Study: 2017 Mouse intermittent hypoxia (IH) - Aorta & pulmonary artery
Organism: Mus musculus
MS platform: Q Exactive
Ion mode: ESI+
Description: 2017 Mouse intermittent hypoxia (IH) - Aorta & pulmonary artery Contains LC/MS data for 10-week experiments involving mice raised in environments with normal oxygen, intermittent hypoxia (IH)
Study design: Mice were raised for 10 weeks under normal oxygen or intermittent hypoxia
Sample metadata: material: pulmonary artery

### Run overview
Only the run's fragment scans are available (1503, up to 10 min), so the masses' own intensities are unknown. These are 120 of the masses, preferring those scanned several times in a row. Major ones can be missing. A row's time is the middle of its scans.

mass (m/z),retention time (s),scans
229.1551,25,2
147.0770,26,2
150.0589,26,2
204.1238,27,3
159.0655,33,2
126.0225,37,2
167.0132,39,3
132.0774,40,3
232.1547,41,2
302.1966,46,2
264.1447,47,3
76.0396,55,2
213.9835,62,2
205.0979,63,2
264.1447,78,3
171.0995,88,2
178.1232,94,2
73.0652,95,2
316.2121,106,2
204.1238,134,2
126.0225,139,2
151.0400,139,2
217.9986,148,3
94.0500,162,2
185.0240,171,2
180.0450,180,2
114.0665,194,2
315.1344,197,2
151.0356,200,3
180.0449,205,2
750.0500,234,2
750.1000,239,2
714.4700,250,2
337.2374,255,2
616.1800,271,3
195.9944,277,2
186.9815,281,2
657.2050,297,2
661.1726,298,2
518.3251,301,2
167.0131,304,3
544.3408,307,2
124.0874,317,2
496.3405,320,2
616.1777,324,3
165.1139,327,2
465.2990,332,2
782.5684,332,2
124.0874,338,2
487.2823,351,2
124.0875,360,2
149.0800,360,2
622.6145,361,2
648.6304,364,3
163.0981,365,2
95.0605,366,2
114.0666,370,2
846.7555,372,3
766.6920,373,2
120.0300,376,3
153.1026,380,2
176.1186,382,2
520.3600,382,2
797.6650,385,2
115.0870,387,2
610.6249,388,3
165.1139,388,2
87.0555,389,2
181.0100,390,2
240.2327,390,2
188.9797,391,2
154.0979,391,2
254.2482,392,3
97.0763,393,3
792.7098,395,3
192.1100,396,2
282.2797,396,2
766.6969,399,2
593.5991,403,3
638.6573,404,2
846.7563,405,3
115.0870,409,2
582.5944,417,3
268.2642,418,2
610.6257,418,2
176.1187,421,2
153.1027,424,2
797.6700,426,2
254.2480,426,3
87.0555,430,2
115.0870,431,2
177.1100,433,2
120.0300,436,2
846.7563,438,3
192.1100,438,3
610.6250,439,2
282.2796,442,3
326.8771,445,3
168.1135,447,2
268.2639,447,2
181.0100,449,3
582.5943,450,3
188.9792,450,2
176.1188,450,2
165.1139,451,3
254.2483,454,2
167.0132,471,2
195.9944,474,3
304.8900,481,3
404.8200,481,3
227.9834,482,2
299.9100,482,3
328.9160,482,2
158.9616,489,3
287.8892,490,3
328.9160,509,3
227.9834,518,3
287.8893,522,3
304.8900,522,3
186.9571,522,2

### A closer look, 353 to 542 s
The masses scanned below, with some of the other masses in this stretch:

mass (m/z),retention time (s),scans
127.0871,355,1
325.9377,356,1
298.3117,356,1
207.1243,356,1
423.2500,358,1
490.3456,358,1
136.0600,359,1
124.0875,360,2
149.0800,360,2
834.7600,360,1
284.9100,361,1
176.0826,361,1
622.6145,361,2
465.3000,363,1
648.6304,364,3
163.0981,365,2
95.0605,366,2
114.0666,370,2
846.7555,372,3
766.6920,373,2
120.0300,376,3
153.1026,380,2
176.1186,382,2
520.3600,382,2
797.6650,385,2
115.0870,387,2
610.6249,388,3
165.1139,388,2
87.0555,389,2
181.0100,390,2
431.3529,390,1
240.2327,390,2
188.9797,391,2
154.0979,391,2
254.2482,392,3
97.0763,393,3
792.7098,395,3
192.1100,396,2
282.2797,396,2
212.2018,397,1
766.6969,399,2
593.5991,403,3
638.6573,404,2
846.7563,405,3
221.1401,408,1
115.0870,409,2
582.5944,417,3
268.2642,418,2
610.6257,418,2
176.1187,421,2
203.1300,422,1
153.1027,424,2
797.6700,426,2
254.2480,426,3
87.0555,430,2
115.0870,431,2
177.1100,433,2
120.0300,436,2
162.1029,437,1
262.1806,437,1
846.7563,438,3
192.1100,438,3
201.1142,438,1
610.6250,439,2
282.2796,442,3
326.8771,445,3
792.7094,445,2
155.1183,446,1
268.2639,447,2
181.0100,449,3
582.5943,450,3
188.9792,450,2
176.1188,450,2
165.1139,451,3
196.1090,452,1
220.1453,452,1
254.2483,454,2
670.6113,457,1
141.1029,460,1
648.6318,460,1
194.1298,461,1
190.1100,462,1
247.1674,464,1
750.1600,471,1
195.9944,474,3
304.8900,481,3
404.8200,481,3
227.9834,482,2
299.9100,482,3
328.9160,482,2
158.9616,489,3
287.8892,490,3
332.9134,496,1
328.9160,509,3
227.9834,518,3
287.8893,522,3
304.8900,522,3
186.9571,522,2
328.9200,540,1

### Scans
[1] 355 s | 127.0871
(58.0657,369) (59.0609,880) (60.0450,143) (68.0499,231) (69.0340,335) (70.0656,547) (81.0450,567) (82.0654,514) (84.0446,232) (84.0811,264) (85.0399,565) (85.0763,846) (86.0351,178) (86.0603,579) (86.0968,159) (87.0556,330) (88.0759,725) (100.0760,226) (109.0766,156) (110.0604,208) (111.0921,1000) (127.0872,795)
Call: Ion formula C6H11N2O+; adduct and structure open. Estimated probability 0.97.
Peaks:
127.0872 precursor
110.0604 C6H8NO+ loss of NH3
109.0766 C6H9N2+ loss of H2O
100.0760 C5H10NO+ loss of HCN
88.0759 C4H10NO+ loss of C2HN
87.0556 C3H7N2O+ loss of C3H4
86.0603 C4H8NO+ loss of C2H3N
85.0763 C4H9N2+ loss of C2H2O
85.0399 C3H5N2O+ loss of C3H6
84.0811 C5H10N+ loss of HNCO
84.0446 C4H6NO+ loss of C2H5N
82.0654 C5H8N+ loss of CH3NO
81.0450 C4H5N2+ loss of C2H6O
70.0656 C4H8N+ loss of C2H3NO
69.0340 C4H5O+ loss of C2H6N2
68.0499 C4H6N+ loss of C2H5NO
60.0450 C2H6NO+ loss of C4H5N
59.0609 C2H7N2+ loss of C4H4O
58.0657 C3H8N+ loss of C3H3NO

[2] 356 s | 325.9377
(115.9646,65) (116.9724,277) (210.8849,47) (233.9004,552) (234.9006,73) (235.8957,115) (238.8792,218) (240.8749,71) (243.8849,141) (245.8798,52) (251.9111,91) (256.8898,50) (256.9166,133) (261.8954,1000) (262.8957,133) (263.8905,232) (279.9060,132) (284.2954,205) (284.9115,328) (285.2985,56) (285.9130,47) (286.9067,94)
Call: Reads as inorganic or metal-containing ion. Estimated probability 0.80.

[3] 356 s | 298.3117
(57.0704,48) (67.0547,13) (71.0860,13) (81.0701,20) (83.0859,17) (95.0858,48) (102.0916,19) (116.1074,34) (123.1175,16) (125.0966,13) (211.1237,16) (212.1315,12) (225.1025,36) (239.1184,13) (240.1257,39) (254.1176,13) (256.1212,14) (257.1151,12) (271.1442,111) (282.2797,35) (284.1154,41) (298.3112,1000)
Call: Ion formula probably C19H40NO+. Estimated probability 0.66.
Peaks:
298.3112 precursor
282.2797 C18H36NO+ loss of CH4
125.0966 C8H13O+
123.1175 C9H15+
116.1074 C6H14NO+
102.0916 C5H12NO+
95.0858 C7H11+
83.0859 C6H11+
81.0701 C6H9+
71.0860 C5H11+
67.0547 C5H7+
57.0704 C4H9+

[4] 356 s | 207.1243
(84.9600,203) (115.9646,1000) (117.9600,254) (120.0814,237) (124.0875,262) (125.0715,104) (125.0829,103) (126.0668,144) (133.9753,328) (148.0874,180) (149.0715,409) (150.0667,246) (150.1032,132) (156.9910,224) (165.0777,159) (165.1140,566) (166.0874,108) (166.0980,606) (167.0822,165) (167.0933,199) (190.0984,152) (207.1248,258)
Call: Ion formula C10H15N4O+; adduct and structure open. Another ion of the same compound would help confirm this. Estimated probability 0.94.
Peaks:
207.1248 precursor
190.0984 C10H12N3O+ loss of NH3
167.0933 C7H11N4O+ loss of C3H4
166.0980 C8H12N3O+ loss of C2H3N
165.1140 C8H13N4+ loss of C2H2O
165.0777 C7H9N4O+ loss of C3H6
150.1032 C8H12N3+ loss of C2H3NO
150.0667 C7H8N3O+ loss of C3H7N
149.0715 C8H9N2O+ loss of C2H6N2
148.0874 C8H10N3+ loss of C2H5NO
126.0668 C5H8N3O+ loss of C5H7N
125.0829 C5H9N4+ loss of C5H6O
125.0715 C6H9N2O+ loss of C4H6N2
124.0875 C6H10N3+ loss of C4H5NO
120.0814 C8H10N+ loss of C2H5N3O

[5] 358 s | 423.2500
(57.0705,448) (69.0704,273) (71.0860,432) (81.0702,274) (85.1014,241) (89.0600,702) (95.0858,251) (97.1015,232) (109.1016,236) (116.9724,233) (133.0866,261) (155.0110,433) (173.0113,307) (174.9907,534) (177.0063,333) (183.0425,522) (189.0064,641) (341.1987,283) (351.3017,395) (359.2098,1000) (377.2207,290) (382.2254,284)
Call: By mass alone: 133.0866 C6H13O3+, 109.1016 C8H13+, 97.1015 C7H13+, 95.0858 C7H11+, 89.0600 C4H9O2+, 85.1014 C6H13+, 81.0702 C6H9+, 71.0860 C5H11+, 69.0704 C5H9+, 57.0705 C4H9+. Commonly read as 133.0866 (polyethylene glycol unit), 89.0600 (polyethylene glycol unit), though other structures fit. No confident formula. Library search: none.

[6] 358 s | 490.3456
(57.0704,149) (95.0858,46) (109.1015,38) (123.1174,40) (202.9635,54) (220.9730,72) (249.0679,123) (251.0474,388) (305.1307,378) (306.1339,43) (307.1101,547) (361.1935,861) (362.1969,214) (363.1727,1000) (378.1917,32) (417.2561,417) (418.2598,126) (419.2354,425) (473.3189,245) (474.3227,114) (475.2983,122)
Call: Ion formula probably C29H49NO3P+. A better scan would help confirm this.

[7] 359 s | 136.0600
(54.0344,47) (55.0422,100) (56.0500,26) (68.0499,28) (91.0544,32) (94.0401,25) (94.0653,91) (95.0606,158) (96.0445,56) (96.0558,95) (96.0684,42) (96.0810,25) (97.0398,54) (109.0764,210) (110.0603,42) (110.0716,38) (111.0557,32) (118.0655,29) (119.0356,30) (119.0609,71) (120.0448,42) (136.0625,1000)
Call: Ion formula probably C5H6N5+.

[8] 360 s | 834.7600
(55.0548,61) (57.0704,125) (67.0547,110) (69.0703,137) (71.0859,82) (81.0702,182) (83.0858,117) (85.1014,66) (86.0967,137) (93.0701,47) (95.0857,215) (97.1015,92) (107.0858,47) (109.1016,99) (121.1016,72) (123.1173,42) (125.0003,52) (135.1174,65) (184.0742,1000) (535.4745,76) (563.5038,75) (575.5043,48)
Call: By mass alone: 135.1174 C10H15+, 121.1016 C9H13+, 109.1016 C8H13+, 97.1015 C7H13+, 95.0857 C7H11+, 86.0967 C5H12N+, 85.1014 C6H13+, 83.0858 C6H11+, 81.0702 C6H9+, 71.0859 C5H11+, 69.0703 C5H9+, 67.0547 C5H7+, 57.0704 C4H9+, 55.0548 C4H7+. No confident formula. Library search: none.

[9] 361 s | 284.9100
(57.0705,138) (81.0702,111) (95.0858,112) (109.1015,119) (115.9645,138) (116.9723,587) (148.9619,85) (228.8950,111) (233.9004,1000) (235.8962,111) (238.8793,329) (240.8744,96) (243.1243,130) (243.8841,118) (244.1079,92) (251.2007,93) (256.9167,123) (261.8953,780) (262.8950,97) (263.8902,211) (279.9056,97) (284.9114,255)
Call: By mass alone: 81.0702 C6H9+, 57.0705 C4H9+. No confident formula. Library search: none.

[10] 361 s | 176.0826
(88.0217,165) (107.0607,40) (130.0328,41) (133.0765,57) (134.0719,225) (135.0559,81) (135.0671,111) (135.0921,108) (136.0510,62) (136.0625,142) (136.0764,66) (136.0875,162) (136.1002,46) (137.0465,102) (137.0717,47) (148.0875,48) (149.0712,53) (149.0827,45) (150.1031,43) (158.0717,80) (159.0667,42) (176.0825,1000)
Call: Ion formula probably C9H10N3O+. Estimated probability 0.52.
Peaks:
176.0825 precursor
158.0717 C9H8N3+ loss of H2O
149.0712 C8H9N2O+ loss of HCN
148.0875 C8H10N3+ loss of CO
137.0717 C7H9N2O+ loss of C2HN
136.0764 C8H10NO+ loss of CN2
136.0510 C6H6N3O+ loss of C3H4
135.0559 C7H7N2O+ loss of C2H3N
134.0719 C7H8N3+ loss of C2H2O
133.0765 C8H9N2+ loss of HNCO
107.0607 C6H7N2+ loss of C3H3NO

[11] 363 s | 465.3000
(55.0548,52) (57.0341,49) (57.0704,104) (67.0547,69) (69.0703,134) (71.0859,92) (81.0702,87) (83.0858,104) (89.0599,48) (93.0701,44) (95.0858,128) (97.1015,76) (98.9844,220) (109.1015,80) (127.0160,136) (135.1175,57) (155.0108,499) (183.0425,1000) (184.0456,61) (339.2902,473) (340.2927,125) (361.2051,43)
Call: [M+H]+ of C23H45O7P; a weak lead is CCCCCCCCC=CCCCCCCCC(=O)OCC(O)COP(=O)(O)OCC or something close to it. Estimated probability 0.51.
Peaks:
339.2902 C21H39O3+
183.0425 C5H12O5P+
155.0108 C3H8O5P+
135.1175 C10H15+
127.0160 C2H8O4P+
109.1015 C8H13+
98.9844 H4O4P+
97.1015 C7H13+
95.0858 C7H11+
93.0701 C7H9+
89.0599 C4H9O2+
83.0858 C6H11+
81.0702 C6H9+
71.0859 C5H11+
69.0703 C5H9+
67.0547 C5H7+
57.0704 C4H9+
57.0341 C3H5O+
55.0548 C4H7+

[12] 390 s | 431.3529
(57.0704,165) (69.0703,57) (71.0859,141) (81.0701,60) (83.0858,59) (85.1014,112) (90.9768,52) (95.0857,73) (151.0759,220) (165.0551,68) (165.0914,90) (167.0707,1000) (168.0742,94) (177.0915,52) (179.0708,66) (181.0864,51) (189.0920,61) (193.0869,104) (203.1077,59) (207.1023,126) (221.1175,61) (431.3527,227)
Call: Ion formula C28H47O3+; adduct and structure open. Estimated probability 0.99. Class: Prenol lipids.
Peaks:
431.3527 precursor
221.1175 C13H17O3+
207.1023 C12H15O3+
203.1077 C13H15O2+
193.0869 C11H13O3+
189.0920 C12H13O2+
181.0864 C10H13O3+
179.0708 C10H11O3+
177.0915 C11H13O2+
167.0707 C9H11O3+
165.0914 C10H13O2+
165.0551 C9H9O3+
151.0759 C9H11O2+
95.0857 C7H11+
85.1014 C6H13+
83.0858 C6H11+
81.0701 C6H9+
71.0859 C5H11+
69.0703 C5H9+
57.0704 C4H9+

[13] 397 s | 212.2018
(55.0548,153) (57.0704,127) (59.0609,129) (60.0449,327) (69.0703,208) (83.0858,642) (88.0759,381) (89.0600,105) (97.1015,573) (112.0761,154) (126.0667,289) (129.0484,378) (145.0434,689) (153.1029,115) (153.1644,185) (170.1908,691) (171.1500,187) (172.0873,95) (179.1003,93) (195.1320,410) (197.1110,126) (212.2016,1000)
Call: Ion formula probably C13H26NO+. Estimated probability 0.54.
Possible structures for C13H25NO [M+H]+ (probability):
N-[(E)-undec-2-enyl]acetamide, CCCCCCCCC=CCNC(C)=O, p=0.11
other, p=0.89
Peaks:
212.2016 precursor
170.1908 C11H24N+ loss of C2H2O
153.1644 C11H21+ loss of C2H5NO
112.0761 C6H10NO+
97.1015 C7H13+
88.0759 C4H10NO+
83.0858 C6H11+
69.0703 C5H9+
60.0449 C2H6NO+
57.0704 C4H9+
55.0548 C4H7+

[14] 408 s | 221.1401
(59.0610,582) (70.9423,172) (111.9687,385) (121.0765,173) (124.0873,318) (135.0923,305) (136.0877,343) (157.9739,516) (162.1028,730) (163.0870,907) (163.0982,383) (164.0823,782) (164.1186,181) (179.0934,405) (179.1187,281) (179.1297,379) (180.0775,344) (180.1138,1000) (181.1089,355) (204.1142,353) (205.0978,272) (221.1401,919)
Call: Ion formula probably C11H17N4O+. Another ion of the same compound would help confirm this. Estimated probability 0.88.
Peaks:
221.1401 precursor
204.1142 C11H14N3O+ loss of NH3
181.1089 C8H13N4O+ loss of C3H4
180.1138 C9H14N3O+ loss of C2H3N
179.1297 C9H15N4+ loss of C2H2O
179.1187 C10H15N2O+ loss of CH2N2
179.0934 C8H11N4O+ loss of C3H6
164.1186 C9H14N3+ loss of C2H3NO
164.0823 C8H10N3O+ loss of C3H7N
163.0982 C8H11N4+ loss of C3H6O
163.0870 C9H11N2O+ loss of C2H6N2
162.1028 C9H12N3+ loss of C2H5NO
136.0877 C7H10N3+ loss of C4H7NO
135.0923 C8H11N2+ loss of C3H6N2O
124.0873 C6H10N3+ loss of C5H7NO
121.0765 C7H9N2+
59.0610 C2H7N2+

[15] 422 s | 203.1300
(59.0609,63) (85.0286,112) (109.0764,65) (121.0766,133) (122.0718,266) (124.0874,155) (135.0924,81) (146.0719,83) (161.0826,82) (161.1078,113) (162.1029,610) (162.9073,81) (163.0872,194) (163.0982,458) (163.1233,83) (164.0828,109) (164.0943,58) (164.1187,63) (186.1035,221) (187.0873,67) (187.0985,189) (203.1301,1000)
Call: Ion formula C11H15N4+; adduct and structure open. Estimated probability 0.90.
Peaks:
203.1301 precursor
187.0985 C10H11N4+ loss of CH4
186.1035 C11H12N3+ loss of NH3
164.1187 C9H14N3+ loss of C2HN
163.1233 C10H15N2+ loss of CN2
163.0982 C8H11N4+ loss of C3H4
162.1029 C9H12N3+ loss of C2H3N
161.1078 C10H13N2+ loss of CH2N2
161.0826 C8H9N4+ loss of C3H6
146.0719 C8H8N3+ loss of C3H7N
135.0924 C8H11N2+ loss of C3H4N2
124.0874 C6H10N3+ loss of C5H5N
122.0718 C6H8N3+ loss of C5H7N
121.0766 C7H9N2+ loss of C4H6N2
109.0764 C6H9N2+ loss of C5H6N2
59.0609 C2H7N2+

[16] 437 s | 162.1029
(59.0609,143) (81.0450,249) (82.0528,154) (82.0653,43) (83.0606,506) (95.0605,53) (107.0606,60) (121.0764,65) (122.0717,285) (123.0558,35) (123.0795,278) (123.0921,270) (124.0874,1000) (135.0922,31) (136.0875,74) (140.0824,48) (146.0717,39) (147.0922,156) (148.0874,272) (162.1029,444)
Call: Ion formula probably C9H12N3+. Estimated probability 0.78.
Peaks:
162.1029 precursor
148.0874 C8H10N3+ loss of CH2
136.0875 C7H10N3+ loss of C2H2
124.0874 C6H10N3+ loss of C3H2
123.0921 C7H11N2+ loss of C2HN
123.0795 C6H9N3+•
122.0717 C6H8N3+ loss of C3H4
121.0764 C7H9N2+ loss of C2H3N
107.0606 C6H7N2+ loss of C3H5N
95.0605 C5H7N2+ loss of C4H5N
83.0606 C4H7N2+ loss of C5H5N
82.0653 C5H8N+ loss of C4H4N2
81.0450 C4H5N2+ loss of C5H7N
59.0609 C2H7N2+

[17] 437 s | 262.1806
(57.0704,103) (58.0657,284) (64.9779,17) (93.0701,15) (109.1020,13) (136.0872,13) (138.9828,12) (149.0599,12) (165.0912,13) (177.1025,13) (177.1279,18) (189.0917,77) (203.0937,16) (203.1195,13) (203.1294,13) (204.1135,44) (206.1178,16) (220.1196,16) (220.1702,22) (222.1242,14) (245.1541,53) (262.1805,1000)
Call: Ion formula C16H24NO2+; adduct and structure open. Estimated probability 1.00.
Peaks:
262.1805 precursor
245.1541 C16H21O2+ loss of NH3
220.1702 C14H22NO+ loss of C2H2O
206.1178 C12H16NO2+ loss of C4H8
189.0917 C12H13O2+ loss of C4H11N
177.1279 C12H17O+ loss of C4H7NO
165.0912 C10H13O2+ loss of C6H11N
149.0599 C9H9O2+
109.1020 C8H13+
93.0701 C7H9+
58.0657 C3H8N+
57.0704 C4H9+

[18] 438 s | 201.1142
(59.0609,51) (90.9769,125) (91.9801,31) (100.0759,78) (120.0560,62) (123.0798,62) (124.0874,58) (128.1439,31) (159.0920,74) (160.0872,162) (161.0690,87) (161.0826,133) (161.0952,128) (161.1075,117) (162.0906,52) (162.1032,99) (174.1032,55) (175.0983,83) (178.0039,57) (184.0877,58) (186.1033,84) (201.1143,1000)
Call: Ion formula probably C11H13N4+. Another ion of the same compound would help confirm this. Estimated probability 0.72.
Peaks:
201.1143 precursor
184.0877 C11H10N3+ loss of NH3
175.0983 C9H11N4+ loss of C2H2
174.1032 C10H12N3+ loss of HCN
162.1032 C9H12N3+ loss of C2HN
162.0906 C8H10N4+•
161.1075 C10H13N2+ loss of CN2
161.0952 C9H11N3+•
161.0826 C8H9N4+ loss of C3H4
160.0872 C9H10N3+ loss of C2H3N
159.0920 C10H11N2+ loss of CH2N2
124.0874 C6H10N3+ loss of C5H3N
123.0798 C6H9N3+•
120.0560 C6H6N3+ loss of C5H7N
59.0609 C2H7N2+

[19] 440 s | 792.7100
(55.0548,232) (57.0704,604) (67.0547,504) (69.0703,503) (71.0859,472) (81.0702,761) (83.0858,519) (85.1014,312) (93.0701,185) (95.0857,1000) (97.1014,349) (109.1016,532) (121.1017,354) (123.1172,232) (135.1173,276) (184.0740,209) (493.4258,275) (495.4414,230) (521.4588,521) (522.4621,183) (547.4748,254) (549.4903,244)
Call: triacylglycerol; TG 46:2; C49H90O6; [M+NH4]+.
Peaks:
549.4903 C35H65O4+
547.4748 C35H63O4+
521.4588 C33H61O4+
495.4414 C31H59O4+
493.4258 C31H57O4+
135.1173 C10H15+
123.1172 C9H15+
121.1017 C9H13+
109.1016 C8H13+
97.1014 C7H13+
95.0857 C7H11+
93.0701 C7H9+
85.1014 C6H13+
83.0858 C6H11+
81.0702 C6H9+
71.0859 C5H11+
69.0703 C5H9+
67.0547 C5H7+
57.0704 C4H9+
55.0548 C4H7+

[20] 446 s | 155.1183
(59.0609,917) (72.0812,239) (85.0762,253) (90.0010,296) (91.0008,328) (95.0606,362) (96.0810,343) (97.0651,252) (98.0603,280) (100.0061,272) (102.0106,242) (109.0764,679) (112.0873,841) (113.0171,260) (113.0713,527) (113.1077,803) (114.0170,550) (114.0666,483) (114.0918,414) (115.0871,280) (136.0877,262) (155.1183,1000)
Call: Ion formula probably C8H15N2O+. Estimated probability 0.79.
Peaks:
155.1183 precursor
115.0871 C5H11N2O+ loss of C3H4
114.0918 C6H12NO+ loss of C2H3N
113.1077 C6H13N2+ loss of C2H2O
113.0713 C5H9N2O+ loss of C3H6
109.0764 C6H9N2+ loss of C2H6O
98.0603 C5H8NO+ loss of C3H7N
97.0651 C6H9O+ loss of C2H6N2
96.0810 C6H10N+ loss of C2H5NO
95.0606 C5H7N2+ loss of C3H8O
85.0762 C4H9N2+ loss of C4H6O
72.0812 C4H10N+ loss of C4H5NO
59.0609 C2H7N2+ loss of C6H8O

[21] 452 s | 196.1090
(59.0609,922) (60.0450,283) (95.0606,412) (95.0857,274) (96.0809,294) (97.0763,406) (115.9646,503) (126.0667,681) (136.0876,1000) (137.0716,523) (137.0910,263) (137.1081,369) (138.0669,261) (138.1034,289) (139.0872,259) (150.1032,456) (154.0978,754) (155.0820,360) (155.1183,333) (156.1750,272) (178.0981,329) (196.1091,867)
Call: Ion formula probably C9H14N3O2+. Estimated probability 0.56.
Peaks:
196.1091 precursor
178.0981 C9H12N3O+ loss of H2O
155.0820 C7H11N2O2+ loss of C2H3N
154.0978 C7H12N3O+ loss of C2H2O
150.1032 C8H12N3+ loss of CH2O2
139.0872 C7H11N2O+ loss of C2H3NO
138.1034 C7H12N3+ loss of C2H2O2
138.0669 C6H8N3O+ loss of C3H6O
137.1081 C8H13N2+ loss of CHNO2
137.0716 C7H9N2O+ loss of C2H5NO
136.0876 C7H10N3+ loss of C2H4O2
126.0667 C5H8N3O+ loss of C4H6O
97.0763 C5H9N2+ loss of C4H5NO2
96.0809 C6H10N+
95.0857 C7H11+
95.0606 C5H7N2+
60.0450 C2H6NO+
59.0609 C2H7N2+

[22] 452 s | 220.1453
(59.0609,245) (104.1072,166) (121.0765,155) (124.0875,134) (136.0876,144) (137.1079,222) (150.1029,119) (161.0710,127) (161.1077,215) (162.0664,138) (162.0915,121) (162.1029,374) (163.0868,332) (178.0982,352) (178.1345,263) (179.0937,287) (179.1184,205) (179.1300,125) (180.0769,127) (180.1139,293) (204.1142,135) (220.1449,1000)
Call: Ion formula probably C12H18N3O+. Estimated probability 0.69.
Peaks:
220.1449 precursor
204.1142 C11H14N3O+ loss of CH4
180.1139 C9H14N3O+ loss of C3H4
179.1300 C11H17NO+•
179.1184 C10H15N2O+ loss of C2H3N
178.1345 C10H16N3+ loss of C2H2O
178.0982 C9H12N3O+ loss of C3H6
163.0868 C9H11N2O+ loss of C3H7N
162.1029 C9H12N3+ loss of C3H6O
162.0915 C10H12NO+ loss of C2H6N2
162.0664 C8H8N3O+ loss of C4H10
161.1077 C10H13N2+ loss of C2H5NO
161.0710 C9H9N2O+ loss of C3H9N
150.1029 C8H12N3+ loss of C4H6O
137.1079 C8H13N2+ loss of C4H5NO
136.0876 C7H10N3+ loss of C5H8O
124.0875 C6H10N3+ loss of C6H8O
121.0765 C7H9N2+ loss of C5H9NO
104.1072 C5H14NO+
59.0609 C2H7N2+

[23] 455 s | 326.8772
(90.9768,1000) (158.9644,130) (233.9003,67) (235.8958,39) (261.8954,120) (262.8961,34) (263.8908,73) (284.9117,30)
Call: Reads as inorganic or metal-containing ion. Estimated probability 0.80.

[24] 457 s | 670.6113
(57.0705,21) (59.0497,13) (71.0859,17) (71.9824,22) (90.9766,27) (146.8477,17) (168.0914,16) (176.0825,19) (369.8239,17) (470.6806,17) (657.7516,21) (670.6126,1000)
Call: Ion formula C42H81NNaO3+; adduct and structure open. Another ion of the same compound would help confirm this.

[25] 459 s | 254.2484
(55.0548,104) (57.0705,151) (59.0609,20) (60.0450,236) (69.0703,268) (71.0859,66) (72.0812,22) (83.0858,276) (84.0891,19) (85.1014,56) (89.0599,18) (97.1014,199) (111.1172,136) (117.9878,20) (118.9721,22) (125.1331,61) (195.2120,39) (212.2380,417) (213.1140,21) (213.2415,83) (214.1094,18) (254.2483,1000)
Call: Ion C16H32NO+, likely [M+H]+ of C16H31NO; structure open. Estimated probability 0.82.
Peaks:
254.2483 precursor
212.2380 C14H30N+ loss of C2H2O
195.2120 C14H27+ loss of C2H5NO
125.1331 C9H17+
111.1172 C8H15+
97.1014 C7H13+
85.1014 C6H13+
83.0858 C6H11+
72.0812 C4H10N+
71.0859 C5H11+
69.0703 C5H9+
60.0450 C2H6NO+
57.0705 C4H9+
55.0548 C4H7+

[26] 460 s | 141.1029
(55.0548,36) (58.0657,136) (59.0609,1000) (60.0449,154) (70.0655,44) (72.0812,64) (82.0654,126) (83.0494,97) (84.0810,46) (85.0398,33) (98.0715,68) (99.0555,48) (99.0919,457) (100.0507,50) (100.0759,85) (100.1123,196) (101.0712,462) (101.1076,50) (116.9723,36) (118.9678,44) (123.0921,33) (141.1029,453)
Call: Ion formula C7H13N2O+; adduct and structure open. Estimated probability 1.00.
Peaks:
141.1029 precursor
101.0712 C4H9N2O+ loss of C3H4
100.0759 C5H10NO+ loss of C2H3N
99.0919 C5H11N2+ loss of C2H2O
99.0555 C4H7N2O+ loss of C3H6
84.0810 C5H10N+ loss of C2H3NO
83.0494 C5H7O+ loss of C2H6N2
82.0654 C5H8N+ loss of C2H5NO
72.0812 C4H10N+ loss of C3H3NO
70.0655 C4H8N+ loss of C3H5NO
60.0449 C2H6NO+ loss of C5H7N
59.0609 C2H7N2+ loss of C5H6O
58.0657 C3H8N+ loss of C4H5NO

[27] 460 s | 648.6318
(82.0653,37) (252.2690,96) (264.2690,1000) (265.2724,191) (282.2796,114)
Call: Fragments are those of a ceramide. Mass fits Cer 18:1;O2/24:1, C42H81NO3, as [M+H]+.
Peaks:
282.2796 C18H36NO+
264.2690 C18H34N+
252.2690 C17H34N+

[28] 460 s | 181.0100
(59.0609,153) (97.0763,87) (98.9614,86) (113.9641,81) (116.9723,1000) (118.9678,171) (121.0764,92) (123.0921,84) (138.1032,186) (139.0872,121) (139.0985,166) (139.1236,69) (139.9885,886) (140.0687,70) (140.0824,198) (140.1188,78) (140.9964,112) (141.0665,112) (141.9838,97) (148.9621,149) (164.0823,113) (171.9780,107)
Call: No confident formula. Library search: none.

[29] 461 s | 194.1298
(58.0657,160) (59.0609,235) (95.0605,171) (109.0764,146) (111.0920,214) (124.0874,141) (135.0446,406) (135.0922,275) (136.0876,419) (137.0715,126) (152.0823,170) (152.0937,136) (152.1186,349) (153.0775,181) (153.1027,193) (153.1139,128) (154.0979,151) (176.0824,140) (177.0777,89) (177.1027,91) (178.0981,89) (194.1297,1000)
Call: Ion formula C10H16N3O+; adduct and structure open. Estimated probability 0.91.
Peaks:
194.1297 precursor
178.0981 C9H12N3O+ loss of CH4
177.1027 C10H13N2O+ loss of NH3
154.0979 C7H12N3O+ loss of C3H4
153.1027 C8H13N2O+ loss of C2H3N
152.1186 C8H14N3+ loss of C2H2O
152.0823 C7H10N3O+ loss of C3H6
137.0715 C7H9N2O+ loss of C3H7N
136.0876 C7H10N3+ loss of C3H6O
135.0922 C8H11N2+ loss of C2H5NO
124.0874 C6H10N3+ loss of C4H6O
111.0920 C6H11N2+ loss of C4H5NO
109.0764 C6H9N2+ loss of C4H7NO
95.0605 C5H7N2+ loss of C5H9NO
59.0609 C2H7N2+
58.0657 C3H8N+

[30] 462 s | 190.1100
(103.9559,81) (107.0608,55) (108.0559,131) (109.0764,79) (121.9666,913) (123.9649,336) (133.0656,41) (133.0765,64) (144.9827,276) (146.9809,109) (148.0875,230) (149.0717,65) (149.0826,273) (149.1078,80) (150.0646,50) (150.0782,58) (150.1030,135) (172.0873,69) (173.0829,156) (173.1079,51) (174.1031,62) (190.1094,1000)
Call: Ion formula probably C9H12N5+.

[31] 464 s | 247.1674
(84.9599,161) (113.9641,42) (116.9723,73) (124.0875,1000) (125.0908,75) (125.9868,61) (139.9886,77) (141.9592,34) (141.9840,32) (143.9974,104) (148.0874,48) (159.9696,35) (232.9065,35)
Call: Ion formula probably C12H19N6+. The call may need more than this one scan. Estimated probability 0.68.
Peaks:
148.0874 C8H10N3+ loss of C4H9N3
124.0875 C6H10N3+

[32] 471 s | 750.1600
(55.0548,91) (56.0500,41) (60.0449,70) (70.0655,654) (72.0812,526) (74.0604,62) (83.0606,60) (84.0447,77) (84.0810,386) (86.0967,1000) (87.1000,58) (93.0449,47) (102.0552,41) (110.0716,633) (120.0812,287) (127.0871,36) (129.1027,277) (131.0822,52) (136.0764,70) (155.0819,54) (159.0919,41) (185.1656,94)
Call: By mass alone: 155.0819 C7H11N2O2+, 136.0764 C8H10NO+, 131.0822 C5H11N2O2+, 129.1027 C6H13N2O+, 120.0812 C8H10N+, 110.0716 C5H8N3+, 86.0967 C5H12N+, 84.0810 C5H10N+, 84.0447 C4H6NO+, 83.0606 C4H7N2+, 74.0604 C3H8NO+, 72.0812 C4H10N+, 70.0655 C4H8N+, 60.0449 C2H6NO+, 55.0548 C4H7+. Commonly read as 120.0812 (phenylalanine immonium), 110.0716 (histidine immonium), 86.0967 (leucine or isoleucine immonium), though other structures fit. No confident formula. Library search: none.

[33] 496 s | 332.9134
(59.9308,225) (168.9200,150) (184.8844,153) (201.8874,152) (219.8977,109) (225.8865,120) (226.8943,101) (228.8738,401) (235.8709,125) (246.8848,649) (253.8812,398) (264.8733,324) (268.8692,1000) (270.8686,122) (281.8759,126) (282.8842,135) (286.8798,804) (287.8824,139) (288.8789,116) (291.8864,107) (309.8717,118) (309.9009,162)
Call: Reads as inorganic or metal-containing ion. Estimated probability 0.80.

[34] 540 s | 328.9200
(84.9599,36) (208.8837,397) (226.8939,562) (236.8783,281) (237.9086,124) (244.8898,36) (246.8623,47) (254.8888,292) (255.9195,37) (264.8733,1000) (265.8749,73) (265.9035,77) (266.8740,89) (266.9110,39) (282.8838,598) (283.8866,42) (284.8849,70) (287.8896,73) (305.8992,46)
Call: Reads as inorganic or metal-containing ion. Estimated probability 0.80.

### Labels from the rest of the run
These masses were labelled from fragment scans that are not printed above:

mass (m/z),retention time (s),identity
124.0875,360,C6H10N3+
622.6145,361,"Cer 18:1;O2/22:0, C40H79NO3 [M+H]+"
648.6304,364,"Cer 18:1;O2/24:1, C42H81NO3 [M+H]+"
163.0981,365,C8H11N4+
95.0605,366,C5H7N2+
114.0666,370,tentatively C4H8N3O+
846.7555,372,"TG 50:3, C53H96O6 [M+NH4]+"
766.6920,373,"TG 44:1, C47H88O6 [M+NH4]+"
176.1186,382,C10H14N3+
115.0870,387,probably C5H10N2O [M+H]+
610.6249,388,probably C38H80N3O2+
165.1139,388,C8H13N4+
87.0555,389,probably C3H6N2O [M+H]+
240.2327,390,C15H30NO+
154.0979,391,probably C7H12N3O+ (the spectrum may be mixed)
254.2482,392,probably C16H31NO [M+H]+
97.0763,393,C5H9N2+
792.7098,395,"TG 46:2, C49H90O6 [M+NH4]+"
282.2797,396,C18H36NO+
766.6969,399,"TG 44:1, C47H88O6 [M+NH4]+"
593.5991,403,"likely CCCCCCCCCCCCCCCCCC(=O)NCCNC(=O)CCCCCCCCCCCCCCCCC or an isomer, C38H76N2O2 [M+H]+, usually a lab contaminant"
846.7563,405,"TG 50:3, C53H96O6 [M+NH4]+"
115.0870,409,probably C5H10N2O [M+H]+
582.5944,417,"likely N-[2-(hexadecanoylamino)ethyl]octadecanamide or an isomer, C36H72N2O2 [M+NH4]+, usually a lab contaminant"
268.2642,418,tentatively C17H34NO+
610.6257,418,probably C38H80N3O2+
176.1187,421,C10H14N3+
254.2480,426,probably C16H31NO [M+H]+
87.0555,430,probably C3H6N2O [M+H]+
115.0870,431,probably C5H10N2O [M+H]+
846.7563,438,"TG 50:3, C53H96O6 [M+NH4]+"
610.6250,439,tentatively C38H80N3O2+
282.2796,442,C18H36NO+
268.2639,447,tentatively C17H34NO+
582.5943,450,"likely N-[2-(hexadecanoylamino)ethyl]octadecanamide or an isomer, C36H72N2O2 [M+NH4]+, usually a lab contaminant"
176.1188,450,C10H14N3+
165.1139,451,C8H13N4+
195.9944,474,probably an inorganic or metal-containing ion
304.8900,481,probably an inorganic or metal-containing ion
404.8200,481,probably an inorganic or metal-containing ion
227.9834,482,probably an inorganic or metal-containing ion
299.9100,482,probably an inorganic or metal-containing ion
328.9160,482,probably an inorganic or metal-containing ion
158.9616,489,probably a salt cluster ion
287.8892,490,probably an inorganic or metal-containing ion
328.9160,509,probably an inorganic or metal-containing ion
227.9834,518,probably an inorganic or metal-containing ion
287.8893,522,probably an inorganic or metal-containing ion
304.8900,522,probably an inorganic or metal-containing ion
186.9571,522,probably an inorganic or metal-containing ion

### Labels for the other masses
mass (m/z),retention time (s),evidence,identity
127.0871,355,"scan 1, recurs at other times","C6H11N2O+ (perhaps background, or a peak's tail)"
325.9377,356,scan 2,probably an inorganic or metal-containing ion
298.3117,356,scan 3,tentatively C19H40NO+
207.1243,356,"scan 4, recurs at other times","probably C10H15N4O+ (perhaps background, or a peak's tail)"
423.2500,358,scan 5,unknown
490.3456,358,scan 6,tentatively C29H49NO3P+
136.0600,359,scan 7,tentatively C5H6N5+
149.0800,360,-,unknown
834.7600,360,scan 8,unknown
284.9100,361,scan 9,unknown
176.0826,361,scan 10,tentatively C9H10N3O+
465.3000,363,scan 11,"tentatively CCCCCCCCC=CCCCCCCCC(=O)OCC(O)COP(=O)(O)OCC or an isomer, C23H45O7P [M+H]+"
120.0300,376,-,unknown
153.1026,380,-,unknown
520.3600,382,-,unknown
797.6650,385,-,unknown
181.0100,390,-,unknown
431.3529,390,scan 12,C28H47O3+
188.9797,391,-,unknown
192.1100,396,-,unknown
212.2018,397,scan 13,tentatively C13H26NO+
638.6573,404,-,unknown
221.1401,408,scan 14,tentatively C11H17N4O+
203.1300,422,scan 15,C11H15N4+
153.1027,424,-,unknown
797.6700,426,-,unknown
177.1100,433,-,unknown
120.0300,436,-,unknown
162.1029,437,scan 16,tentatively C9H12N3+
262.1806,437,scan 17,C16H24NO2+
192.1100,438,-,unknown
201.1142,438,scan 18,tentatively C11H13N4+
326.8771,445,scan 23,probably an inorganic or metal-containing ion
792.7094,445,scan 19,"TG 46:2, C49H90O6 [M+NH4]+"
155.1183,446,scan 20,tentatively C8H15N2O+
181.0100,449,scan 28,unknown
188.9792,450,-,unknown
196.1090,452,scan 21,tentatively C9H14N3O2+
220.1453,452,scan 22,tentatively C12H18N3O+
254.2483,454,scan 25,probably C16H31NO [M+H]+
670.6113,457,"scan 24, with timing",probably [M+Na]+ of the molecule that gives 648.6318 (Cer 18:1;O2/24:1)
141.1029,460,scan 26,C7H13N2O+
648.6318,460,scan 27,"Cer 18:1;O2/24:1, C42H81NO3 [M+H]+"
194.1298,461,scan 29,C10H16N3O+
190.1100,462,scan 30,tentatively C9H12N5+
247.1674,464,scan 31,tentatively C12H19N6+
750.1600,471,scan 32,unknown
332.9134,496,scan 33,probably an inorganic or metal-containing ion
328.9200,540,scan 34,probably an inorganic or metal-containing ion

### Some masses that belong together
- At 460 s, 2 masses probably come from one molecule, Cer 18:1;O2/24:1 (C42H81NO3): 648.6318 [M+H]+ and 670.6113 [M+Na]+.